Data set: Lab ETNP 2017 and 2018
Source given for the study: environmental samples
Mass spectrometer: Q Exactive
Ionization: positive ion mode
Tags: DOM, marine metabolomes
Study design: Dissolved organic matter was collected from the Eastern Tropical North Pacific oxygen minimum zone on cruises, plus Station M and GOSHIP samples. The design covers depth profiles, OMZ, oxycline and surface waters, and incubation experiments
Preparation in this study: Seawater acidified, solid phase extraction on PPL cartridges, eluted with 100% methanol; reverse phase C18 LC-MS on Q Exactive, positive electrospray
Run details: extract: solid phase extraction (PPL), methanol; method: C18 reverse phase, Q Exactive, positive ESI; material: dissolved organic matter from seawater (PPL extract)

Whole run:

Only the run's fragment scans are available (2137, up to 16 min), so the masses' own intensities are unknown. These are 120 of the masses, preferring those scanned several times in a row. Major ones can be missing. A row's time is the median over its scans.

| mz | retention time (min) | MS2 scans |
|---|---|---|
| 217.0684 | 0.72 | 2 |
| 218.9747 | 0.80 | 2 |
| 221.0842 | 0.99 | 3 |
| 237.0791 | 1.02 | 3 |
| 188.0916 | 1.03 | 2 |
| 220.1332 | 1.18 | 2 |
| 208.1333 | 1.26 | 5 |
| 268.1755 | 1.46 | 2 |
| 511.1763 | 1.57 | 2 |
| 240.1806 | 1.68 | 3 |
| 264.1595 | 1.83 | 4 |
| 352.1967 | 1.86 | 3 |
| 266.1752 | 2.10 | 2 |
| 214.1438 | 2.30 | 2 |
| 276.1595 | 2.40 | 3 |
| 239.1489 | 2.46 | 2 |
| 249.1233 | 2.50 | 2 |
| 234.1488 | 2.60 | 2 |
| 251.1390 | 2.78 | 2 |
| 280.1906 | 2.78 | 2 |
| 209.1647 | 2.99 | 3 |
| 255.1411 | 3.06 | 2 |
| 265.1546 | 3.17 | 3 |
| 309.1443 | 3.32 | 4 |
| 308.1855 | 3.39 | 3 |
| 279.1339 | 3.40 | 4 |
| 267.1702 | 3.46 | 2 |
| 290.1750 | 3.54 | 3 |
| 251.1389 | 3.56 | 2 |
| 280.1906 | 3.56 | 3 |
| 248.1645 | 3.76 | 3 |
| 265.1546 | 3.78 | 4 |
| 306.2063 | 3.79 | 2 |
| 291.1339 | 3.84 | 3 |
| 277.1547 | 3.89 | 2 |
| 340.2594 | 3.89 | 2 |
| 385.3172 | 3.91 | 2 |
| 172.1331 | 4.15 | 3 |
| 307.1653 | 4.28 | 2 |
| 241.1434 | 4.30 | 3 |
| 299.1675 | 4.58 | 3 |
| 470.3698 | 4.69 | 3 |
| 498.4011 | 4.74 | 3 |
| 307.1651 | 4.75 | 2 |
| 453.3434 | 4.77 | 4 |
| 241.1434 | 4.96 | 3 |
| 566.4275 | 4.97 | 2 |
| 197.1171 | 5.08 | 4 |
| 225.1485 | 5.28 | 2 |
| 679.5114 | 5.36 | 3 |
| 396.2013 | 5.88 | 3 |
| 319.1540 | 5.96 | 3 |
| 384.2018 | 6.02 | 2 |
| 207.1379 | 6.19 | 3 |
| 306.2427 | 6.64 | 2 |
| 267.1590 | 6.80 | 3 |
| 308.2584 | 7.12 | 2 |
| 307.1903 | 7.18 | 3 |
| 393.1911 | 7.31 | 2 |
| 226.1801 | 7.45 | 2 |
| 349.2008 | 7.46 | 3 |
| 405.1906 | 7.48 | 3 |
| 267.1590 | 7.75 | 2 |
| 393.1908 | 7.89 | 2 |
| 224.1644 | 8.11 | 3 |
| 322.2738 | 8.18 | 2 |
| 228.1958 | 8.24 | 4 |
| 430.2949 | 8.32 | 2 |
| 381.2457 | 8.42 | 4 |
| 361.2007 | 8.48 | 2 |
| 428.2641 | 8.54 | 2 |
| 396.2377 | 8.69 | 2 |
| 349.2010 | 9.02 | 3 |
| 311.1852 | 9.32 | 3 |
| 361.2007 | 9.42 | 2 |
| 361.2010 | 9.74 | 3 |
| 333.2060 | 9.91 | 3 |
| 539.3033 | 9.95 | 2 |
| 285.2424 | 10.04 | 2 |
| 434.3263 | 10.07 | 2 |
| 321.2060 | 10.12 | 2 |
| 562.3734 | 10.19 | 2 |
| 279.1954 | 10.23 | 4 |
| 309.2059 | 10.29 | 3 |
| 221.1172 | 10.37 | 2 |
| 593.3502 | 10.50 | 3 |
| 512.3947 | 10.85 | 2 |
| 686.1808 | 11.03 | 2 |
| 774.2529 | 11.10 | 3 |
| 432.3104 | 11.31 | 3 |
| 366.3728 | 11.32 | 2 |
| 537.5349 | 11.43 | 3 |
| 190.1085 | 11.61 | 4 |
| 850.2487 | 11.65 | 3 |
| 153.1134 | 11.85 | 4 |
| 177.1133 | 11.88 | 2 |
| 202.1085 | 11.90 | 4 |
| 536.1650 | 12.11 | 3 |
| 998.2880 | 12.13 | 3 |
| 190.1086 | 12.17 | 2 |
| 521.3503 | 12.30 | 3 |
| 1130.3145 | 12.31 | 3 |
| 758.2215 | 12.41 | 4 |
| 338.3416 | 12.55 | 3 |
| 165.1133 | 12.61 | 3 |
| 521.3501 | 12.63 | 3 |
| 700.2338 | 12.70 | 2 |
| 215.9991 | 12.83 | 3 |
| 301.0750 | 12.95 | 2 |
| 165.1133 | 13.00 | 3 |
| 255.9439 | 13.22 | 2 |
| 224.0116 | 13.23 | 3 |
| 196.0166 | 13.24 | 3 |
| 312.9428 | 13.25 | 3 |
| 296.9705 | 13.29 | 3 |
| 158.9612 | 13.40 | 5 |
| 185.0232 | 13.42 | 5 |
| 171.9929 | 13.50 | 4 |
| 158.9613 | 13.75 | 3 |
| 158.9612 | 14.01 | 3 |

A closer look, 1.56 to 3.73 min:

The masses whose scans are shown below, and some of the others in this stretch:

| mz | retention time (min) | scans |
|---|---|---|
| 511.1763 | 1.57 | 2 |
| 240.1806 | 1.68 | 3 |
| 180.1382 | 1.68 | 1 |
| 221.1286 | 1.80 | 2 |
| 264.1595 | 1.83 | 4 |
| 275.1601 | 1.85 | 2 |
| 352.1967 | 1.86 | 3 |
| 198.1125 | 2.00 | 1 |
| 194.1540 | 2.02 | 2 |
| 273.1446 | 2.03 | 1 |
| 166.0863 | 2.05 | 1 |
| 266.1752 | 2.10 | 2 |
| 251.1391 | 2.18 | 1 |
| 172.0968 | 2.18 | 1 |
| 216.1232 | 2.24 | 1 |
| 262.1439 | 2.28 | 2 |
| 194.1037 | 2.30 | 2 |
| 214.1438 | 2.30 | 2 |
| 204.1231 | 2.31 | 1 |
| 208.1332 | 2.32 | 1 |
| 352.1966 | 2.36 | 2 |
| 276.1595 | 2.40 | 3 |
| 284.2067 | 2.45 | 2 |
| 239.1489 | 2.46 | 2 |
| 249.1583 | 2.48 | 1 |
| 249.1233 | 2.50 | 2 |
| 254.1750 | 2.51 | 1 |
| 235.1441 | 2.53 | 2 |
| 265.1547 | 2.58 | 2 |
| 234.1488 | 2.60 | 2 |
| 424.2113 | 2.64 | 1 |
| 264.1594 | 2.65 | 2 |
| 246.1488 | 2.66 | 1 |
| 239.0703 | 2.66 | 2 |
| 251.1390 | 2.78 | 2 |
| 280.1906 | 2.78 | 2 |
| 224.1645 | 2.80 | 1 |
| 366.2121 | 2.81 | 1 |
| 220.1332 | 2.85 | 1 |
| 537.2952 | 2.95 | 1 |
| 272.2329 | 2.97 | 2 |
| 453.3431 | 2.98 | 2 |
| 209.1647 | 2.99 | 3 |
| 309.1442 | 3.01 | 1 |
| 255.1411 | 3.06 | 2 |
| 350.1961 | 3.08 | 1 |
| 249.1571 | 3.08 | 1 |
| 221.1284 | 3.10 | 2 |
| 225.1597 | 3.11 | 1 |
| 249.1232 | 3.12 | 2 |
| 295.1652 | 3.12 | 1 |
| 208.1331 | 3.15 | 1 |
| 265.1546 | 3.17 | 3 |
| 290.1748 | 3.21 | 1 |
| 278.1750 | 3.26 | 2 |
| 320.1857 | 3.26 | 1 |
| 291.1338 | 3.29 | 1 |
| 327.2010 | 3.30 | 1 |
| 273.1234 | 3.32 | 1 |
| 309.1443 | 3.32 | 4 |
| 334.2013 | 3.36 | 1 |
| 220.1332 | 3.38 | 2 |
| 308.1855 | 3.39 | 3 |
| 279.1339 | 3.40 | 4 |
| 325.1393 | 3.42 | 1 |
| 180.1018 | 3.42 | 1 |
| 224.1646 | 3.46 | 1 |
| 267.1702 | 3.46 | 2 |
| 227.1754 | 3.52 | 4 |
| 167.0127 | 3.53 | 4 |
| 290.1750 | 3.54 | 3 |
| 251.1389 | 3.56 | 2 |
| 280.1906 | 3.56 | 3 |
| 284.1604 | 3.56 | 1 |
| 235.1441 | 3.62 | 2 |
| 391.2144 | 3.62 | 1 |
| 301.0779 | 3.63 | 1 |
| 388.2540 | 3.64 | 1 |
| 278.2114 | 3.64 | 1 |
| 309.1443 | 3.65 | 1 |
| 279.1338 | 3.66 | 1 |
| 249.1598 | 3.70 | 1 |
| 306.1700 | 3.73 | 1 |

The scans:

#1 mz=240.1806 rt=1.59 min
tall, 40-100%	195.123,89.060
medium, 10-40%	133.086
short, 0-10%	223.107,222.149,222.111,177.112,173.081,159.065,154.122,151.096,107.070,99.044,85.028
Ion C10H26NO5+, likely [M+NH4]+ of C10H22O5; structure open. Estimated probability 0.91. Class: Organooxygen compounds.
Candidates for C10H22O5 [M+NH4]+, with the chance of each:
0.43 3,6,9,12-Tetraoxatetradecan-1-ol, CCOCCOCCOCCOCCO
0.57 other

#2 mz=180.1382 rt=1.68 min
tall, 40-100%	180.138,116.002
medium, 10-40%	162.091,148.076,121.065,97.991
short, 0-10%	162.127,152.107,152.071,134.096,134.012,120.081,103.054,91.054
Mass differences fit C3H9N to 121.065. Ion formula C11H18NO+; adduct and structure open. This ion alone may not settle the call.

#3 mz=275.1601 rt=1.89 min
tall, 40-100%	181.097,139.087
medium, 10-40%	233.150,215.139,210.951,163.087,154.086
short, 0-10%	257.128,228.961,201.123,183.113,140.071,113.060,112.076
Ion formula C12H23N2O5+; adduct and structure open. Estimated probability 0.95.

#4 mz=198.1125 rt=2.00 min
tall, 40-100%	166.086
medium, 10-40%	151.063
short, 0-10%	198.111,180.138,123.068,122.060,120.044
Ion C10H16NO3+, likely [M+H]+ of C10H15NO3; structure open. Estimated probability 0.98.

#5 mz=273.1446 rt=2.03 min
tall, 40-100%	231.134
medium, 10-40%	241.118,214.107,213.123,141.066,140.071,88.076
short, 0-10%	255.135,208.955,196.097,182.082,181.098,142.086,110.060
Ion formula C12H21N2O5+; adduct and structure open. Estimated probability 0.99.

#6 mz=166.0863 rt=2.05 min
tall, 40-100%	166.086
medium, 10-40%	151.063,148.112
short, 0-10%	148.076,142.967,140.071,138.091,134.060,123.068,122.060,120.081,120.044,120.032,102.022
Mass differences fit H2O to 148.076, CO to 138.091, CH2O2 to 120.081, C2H6O to 120.044. Ion formula C9H12NO2+; adduct and structure open. Estimated probability 1.00.

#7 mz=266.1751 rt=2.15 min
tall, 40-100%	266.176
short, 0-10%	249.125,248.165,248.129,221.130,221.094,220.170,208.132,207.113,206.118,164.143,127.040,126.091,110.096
Fragment formulas: 248.165 C15H22NO2+, 220.170 C14H22NO+, 208.132 C12H18NO2+, 206.118 C12H16NO2+, 164.143 C11H18N+, 110.096 C7H12N+. Ion formula C15H24NO3+; adduct and structure open. Estimated probability 0.95.

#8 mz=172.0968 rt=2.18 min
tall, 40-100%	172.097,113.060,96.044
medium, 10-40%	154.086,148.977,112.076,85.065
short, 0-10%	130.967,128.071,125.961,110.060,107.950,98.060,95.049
Ion formula C8H14NO3+; adduct and structure open. Estimated probability 0.99.

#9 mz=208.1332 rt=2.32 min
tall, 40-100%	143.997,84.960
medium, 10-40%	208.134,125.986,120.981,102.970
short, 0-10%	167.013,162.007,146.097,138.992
Ion formula probably C12H18NO2+. Much of the strong signal is not assigned to this ion.

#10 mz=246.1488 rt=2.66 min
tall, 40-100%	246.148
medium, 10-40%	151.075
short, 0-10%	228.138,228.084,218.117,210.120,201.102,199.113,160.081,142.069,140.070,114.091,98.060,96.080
Assigned product ions: 151.075 C9H11O2+, 140.070 C7H10NO2+, 114.091 C6H12NO+. Ion formula probably C15H20NO2+. Estimated probability 0.72.

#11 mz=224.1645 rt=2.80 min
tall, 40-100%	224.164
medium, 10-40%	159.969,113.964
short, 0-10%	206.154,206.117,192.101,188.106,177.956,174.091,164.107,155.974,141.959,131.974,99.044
Mass differences fit H2O to 206.154. Ion formula probably C13H22NO2+. A better scan would help confirm this.

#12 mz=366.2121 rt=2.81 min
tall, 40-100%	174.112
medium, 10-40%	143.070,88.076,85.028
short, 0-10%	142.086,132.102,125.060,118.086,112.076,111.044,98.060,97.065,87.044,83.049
[M+H]+ of C16H31NO8; a weak lead is COC1C(C)OC(OC2C(C)OC(O)C(O)C2N(C)C)C(OC)C1O or something close to it. Estimated probability 0.50. Class: Organooxygen compounds.

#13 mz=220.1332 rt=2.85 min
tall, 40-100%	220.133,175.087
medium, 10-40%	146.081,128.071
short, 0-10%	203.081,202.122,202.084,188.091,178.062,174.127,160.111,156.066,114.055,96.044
Mass differences fit H2O to 202.122. Assigned ions: 202.122 C13H16NO+, 174.127 C12H16N+, 128.071 C6H10NO2+, 114.055 C5H8NO2+. Ion C13H18NO2+, likely [M+H]+ of C13H17NO2; structure open.

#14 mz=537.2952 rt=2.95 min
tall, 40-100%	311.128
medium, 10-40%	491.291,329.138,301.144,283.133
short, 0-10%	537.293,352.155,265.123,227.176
Mass differences fit CH2O2 to 491.291. Candidate ion formulas, none certain: C31H41N2O6+ 0.85. If right, neutral C31H40N2O6, [M+H]+. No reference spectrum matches.

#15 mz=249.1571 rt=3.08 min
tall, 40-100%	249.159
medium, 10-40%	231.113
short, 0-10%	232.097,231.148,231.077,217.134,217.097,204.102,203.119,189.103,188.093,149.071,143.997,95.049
Ion formula probably C12H22N2NaO2+. This ion alone may not settle the call.

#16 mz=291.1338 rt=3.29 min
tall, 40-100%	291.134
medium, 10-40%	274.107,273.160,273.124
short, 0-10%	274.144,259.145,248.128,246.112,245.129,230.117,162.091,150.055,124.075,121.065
Mass differences fit NH3 to 274.107, H2O to 273.124, CH3NO to 246.112, CH2O2 to 245.129. Assigned product ions: 274.107 C15H16NO4+, 273.124 C15H17N2O3+. Ion formula C15H19N2O4+; adduct and structure open. Estimated probability 0.99.

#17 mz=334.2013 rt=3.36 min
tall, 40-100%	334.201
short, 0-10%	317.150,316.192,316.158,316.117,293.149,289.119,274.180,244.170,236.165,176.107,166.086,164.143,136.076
Mass differences fit H2O to 316.192, C2H4O2 to 274.180. Ion formula probably C19H28NO4+.

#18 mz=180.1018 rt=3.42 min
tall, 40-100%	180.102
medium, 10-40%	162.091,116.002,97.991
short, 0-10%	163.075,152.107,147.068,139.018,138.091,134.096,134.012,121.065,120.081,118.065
Mass differences fit H2O to 162.091. Fragment formulas: 162.091 C10H12NO+, 121.065 C8H9O+, 118.065 C8H8N+. Ion formula probably C10H14NO2+.

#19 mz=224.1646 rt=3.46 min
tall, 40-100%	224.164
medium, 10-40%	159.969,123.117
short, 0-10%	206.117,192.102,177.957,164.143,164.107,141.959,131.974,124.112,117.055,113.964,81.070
Mass differences fit C2H4O2 to 164.143. Ion formula probably C13H22NO2+. This ion alone may not settle the call.

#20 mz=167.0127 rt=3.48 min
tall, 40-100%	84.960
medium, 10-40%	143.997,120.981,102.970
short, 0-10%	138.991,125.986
Likely inorganic or metal-containing ion. Estimated probability 0.80.

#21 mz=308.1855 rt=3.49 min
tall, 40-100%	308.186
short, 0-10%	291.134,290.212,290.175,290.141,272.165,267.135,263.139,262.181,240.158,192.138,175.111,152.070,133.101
Mass differences fit H2O to 290.175, 2 H2O to 272.165, CH2O2 to 262.181. Ion C17H26NO4+, likely [M+H]+ of C17H25NO4; structure open. Estimated probability 0.76.

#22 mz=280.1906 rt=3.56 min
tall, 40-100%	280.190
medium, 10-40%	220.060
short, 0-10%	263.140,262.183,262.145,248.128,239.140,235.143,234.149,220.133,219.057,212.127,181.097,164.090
Mass differences fit C2H6O to 234.149, C5H8 to 212.127. Ion formula probably C16H26NO3+.

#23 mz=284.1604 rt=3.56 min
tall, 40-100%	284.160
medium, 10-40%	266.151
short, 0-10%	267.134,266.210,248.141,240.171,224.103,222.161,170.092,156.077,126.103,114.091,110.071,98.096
Mass differences fit NH3 to 267.134, H2O to 266.151, CO2 to 240.171. Ion formula probably C13H22N3O4+. Estimated probability 0.85.

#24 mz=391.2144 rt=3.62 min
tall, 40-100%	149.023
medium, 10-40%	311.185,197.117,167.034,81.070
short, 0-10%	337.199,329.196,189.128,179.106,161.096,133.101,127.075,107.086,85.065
Low-mass fragments fit 133.101 C10H13+, 127.075 C7H11O2+, 81.070 C6H9+. Candidate ion formulas, none certain: C19H35O6S+ 0.42. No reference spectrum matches.

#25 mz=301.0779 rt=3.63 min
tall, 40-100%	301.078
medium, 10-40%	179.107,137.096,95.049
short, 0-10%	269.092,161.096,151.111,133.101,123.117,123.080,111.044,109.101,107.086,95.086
Low-mass fragments fit 137.096 C9H13O+, 111.044 C6H7O2+, 107.086 C8H11+, 95.086 C7H11+, 95.049 C6H7O+. Formula: undetermined. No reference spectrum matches.

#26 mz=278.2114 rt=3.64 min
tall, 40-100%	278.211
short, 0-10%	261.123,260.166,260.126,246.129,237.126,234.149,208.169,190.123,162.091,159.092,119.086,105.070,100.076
Ion formula probably C17H28NO2+. Estimated probability 0.84.

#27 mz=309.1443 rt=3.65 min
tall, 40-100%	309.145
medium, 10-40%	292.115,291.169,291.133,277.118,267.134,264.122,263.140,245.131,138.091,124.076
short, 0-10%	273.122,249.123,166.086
Ion formula C15H21N2O5+; adduct and structure open. Estimated probability 0.97.

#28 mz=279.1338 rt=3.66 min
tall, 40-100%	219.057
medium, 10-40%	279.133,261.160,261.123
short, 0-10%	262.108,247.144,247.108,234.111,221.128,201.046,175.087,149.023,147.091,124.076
Mass differences fit H2O to 261.123. Ion formula probably C14H19N2O4+. A better scan would help confirm this.

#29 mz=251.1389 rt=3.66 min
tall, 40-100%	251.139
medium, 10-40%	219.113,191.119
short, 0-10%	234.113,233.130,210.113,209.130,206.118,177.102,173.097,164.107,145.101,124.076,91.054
Assigned ions: 234.113 C13H16NO3+, 219.113 C12H15N2O2+, 206.118 C12H16NO2+, 191.119 C11H15N2O+. Ion formula C13H19N2O3+; adduct and structure open. Estimated probability 1.00.

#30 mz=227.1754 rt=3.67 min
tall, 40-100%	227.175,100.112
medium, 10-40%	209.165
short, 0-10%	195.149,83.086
Ion formula C12H23N2O2+; adduct and structure open. Estimated probability 1.00.

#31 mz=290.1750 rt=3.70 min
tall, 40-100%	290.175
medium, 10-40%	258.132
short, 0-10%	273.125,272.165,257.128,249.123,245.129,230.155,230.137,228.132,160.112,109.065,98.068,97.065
Mass differences fit H2O to 272.165. Ion formula probably C17H24NO3+. A better scan would help confirm this.

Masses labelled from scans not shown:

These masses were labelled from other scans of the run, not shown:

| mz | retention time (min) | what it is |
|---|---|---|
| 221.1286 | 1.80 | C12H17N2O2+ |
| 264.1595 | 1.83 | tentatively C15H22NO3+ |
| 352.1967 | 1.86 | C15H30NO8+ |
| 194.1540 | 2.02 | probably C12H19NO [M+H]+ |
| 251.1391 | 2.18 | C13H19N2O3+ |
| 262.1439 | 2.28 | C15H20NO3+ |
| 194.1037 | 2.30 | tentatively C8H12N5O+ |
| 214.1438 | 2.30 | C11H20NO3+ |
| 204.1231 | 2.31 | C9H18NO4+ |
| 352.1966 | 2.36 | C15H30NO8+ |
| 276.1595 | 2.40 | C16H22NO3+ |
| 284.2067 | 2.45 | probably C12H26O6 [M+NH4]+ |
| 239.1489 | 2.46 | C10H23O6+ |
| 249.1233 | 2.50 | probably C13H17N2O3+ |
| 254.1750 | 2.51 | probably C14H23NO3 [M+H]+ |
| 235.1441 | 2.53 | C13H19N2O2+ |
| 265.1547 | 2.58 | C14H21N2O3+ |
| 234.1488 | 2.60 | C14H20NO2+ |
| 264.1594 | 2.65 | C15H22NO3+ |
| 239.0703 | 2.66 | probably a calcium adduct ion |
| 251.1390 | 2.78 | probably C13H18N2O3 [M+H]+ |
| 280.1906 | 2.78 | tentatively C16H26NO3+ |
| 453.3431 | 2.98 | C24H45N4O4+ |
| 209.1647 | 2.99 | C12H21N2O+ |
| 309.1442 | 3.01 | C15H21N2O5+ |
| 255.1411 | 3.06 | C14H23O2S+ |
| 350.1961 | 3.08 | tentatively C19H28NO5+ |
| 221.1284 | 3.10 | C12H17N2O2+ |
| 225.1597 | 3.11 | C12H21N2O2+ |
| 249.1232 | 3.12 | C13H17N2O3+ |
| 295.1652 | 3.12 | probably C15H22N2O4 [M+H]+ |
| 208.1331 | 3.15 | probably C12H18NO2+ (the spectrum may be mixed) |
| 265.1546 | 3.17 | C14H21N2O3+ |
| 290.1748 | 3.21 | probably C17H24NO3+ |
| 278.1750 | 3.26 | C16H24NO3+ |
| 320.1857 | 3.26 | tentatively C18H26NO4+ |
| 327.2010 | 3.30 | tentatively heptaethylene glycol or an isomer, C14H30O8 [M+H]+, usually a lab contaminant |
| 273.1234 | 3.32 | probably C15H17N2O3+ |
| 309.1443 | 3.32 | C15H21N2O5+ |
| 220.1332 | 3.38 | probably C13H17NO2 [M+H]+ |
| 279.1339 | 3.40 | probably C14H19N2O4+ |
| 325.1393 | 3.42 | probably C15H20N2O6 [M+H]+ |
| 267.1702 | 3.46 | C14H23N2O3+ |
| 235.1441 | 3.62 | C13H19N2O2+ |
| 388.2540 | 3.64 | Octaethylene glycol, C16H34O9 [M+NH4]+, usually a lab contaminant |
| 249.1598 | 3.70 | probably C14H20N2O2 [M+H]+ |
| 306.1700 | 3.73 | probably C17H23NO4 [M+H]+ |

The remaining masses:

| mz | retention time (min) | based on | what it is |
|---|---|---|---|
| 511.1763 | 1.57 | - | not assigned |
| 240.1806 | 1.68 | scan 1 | probably C10H22O5 [M+NH4]+ |
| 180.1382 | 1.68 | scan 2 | probably C11H18NO+ |
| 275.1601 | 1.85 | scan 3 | C12H23N2O5+ |
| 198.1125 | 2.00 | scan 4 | probably C10H15NO3 [M+H]+ |
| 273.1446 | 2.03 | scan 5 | C12H21N2O5+ |
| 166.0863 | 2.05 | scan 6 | C9H12NO2+ |
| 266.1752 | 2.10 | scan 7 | C15H24NO3+ |
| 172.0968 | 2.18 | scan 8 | C8H14NO3+ |
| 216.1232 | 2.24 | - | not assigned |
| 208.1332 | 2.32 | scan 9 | tentatively C12H18NO2+ (the spectrum may be mixed) |
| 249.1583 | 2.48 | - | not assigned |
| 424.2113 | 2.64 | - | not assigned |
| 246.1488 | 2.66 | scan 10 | tentatively C15H20NO2+ |
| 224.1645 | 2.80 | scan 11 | tentatively C13H22NO2+ |
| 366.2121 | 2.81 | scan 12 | tentatively COC1C(C)OC(OC2C(C)OC(O)C(O)C2N(C)C)C(OC)C1O or an isomer, C16H31NO8 [M+H]+ |
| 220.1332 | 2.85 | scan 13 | probably C13H17NO2 [M+H]+ |
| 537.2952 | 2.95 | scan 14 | not assigned |
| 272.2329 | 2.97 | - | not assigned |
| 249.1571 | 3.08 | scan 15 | tentatively C12H22N2NaO2+ |
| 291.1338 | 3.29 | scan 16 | C15H19N2O4+ |
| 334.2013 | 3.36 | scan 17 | tentatively C19H28NO4+ |
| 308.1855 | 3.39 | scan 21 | probably C17H25NO4 [M+H]+ |
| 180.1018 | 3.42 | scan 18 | tentatively C10H14NO2+ |
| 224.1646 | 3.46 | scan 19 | tentatively C13H22NO2+ |
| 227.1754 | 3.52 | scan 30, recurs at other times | C12H23N2O2+ (perhaps background, or a peak's tail) |
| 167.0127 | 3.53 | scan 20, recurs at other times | probably an inorganic or metal-containing ion (perhaps background, or a peak's tail) |
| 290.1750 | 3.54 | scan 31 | tentatively C17H24NO3+ |
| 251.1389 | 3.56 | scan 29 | C13H19N2O3+ |
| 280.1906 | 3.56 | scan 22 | tentatively C16H26NO3+ |
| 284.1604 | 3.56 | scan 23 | tentatively C13H22N3O4+ |
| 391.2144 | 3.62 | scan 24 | not assigned |
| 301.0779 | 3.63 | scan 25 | not assigned |
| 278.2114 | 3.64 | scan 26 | tentatively C17H28NO2+ |
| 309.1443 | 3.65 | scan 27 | C15H21N2O5+ |
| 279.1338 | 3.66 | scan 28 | tentatively C14H19N2O4+ |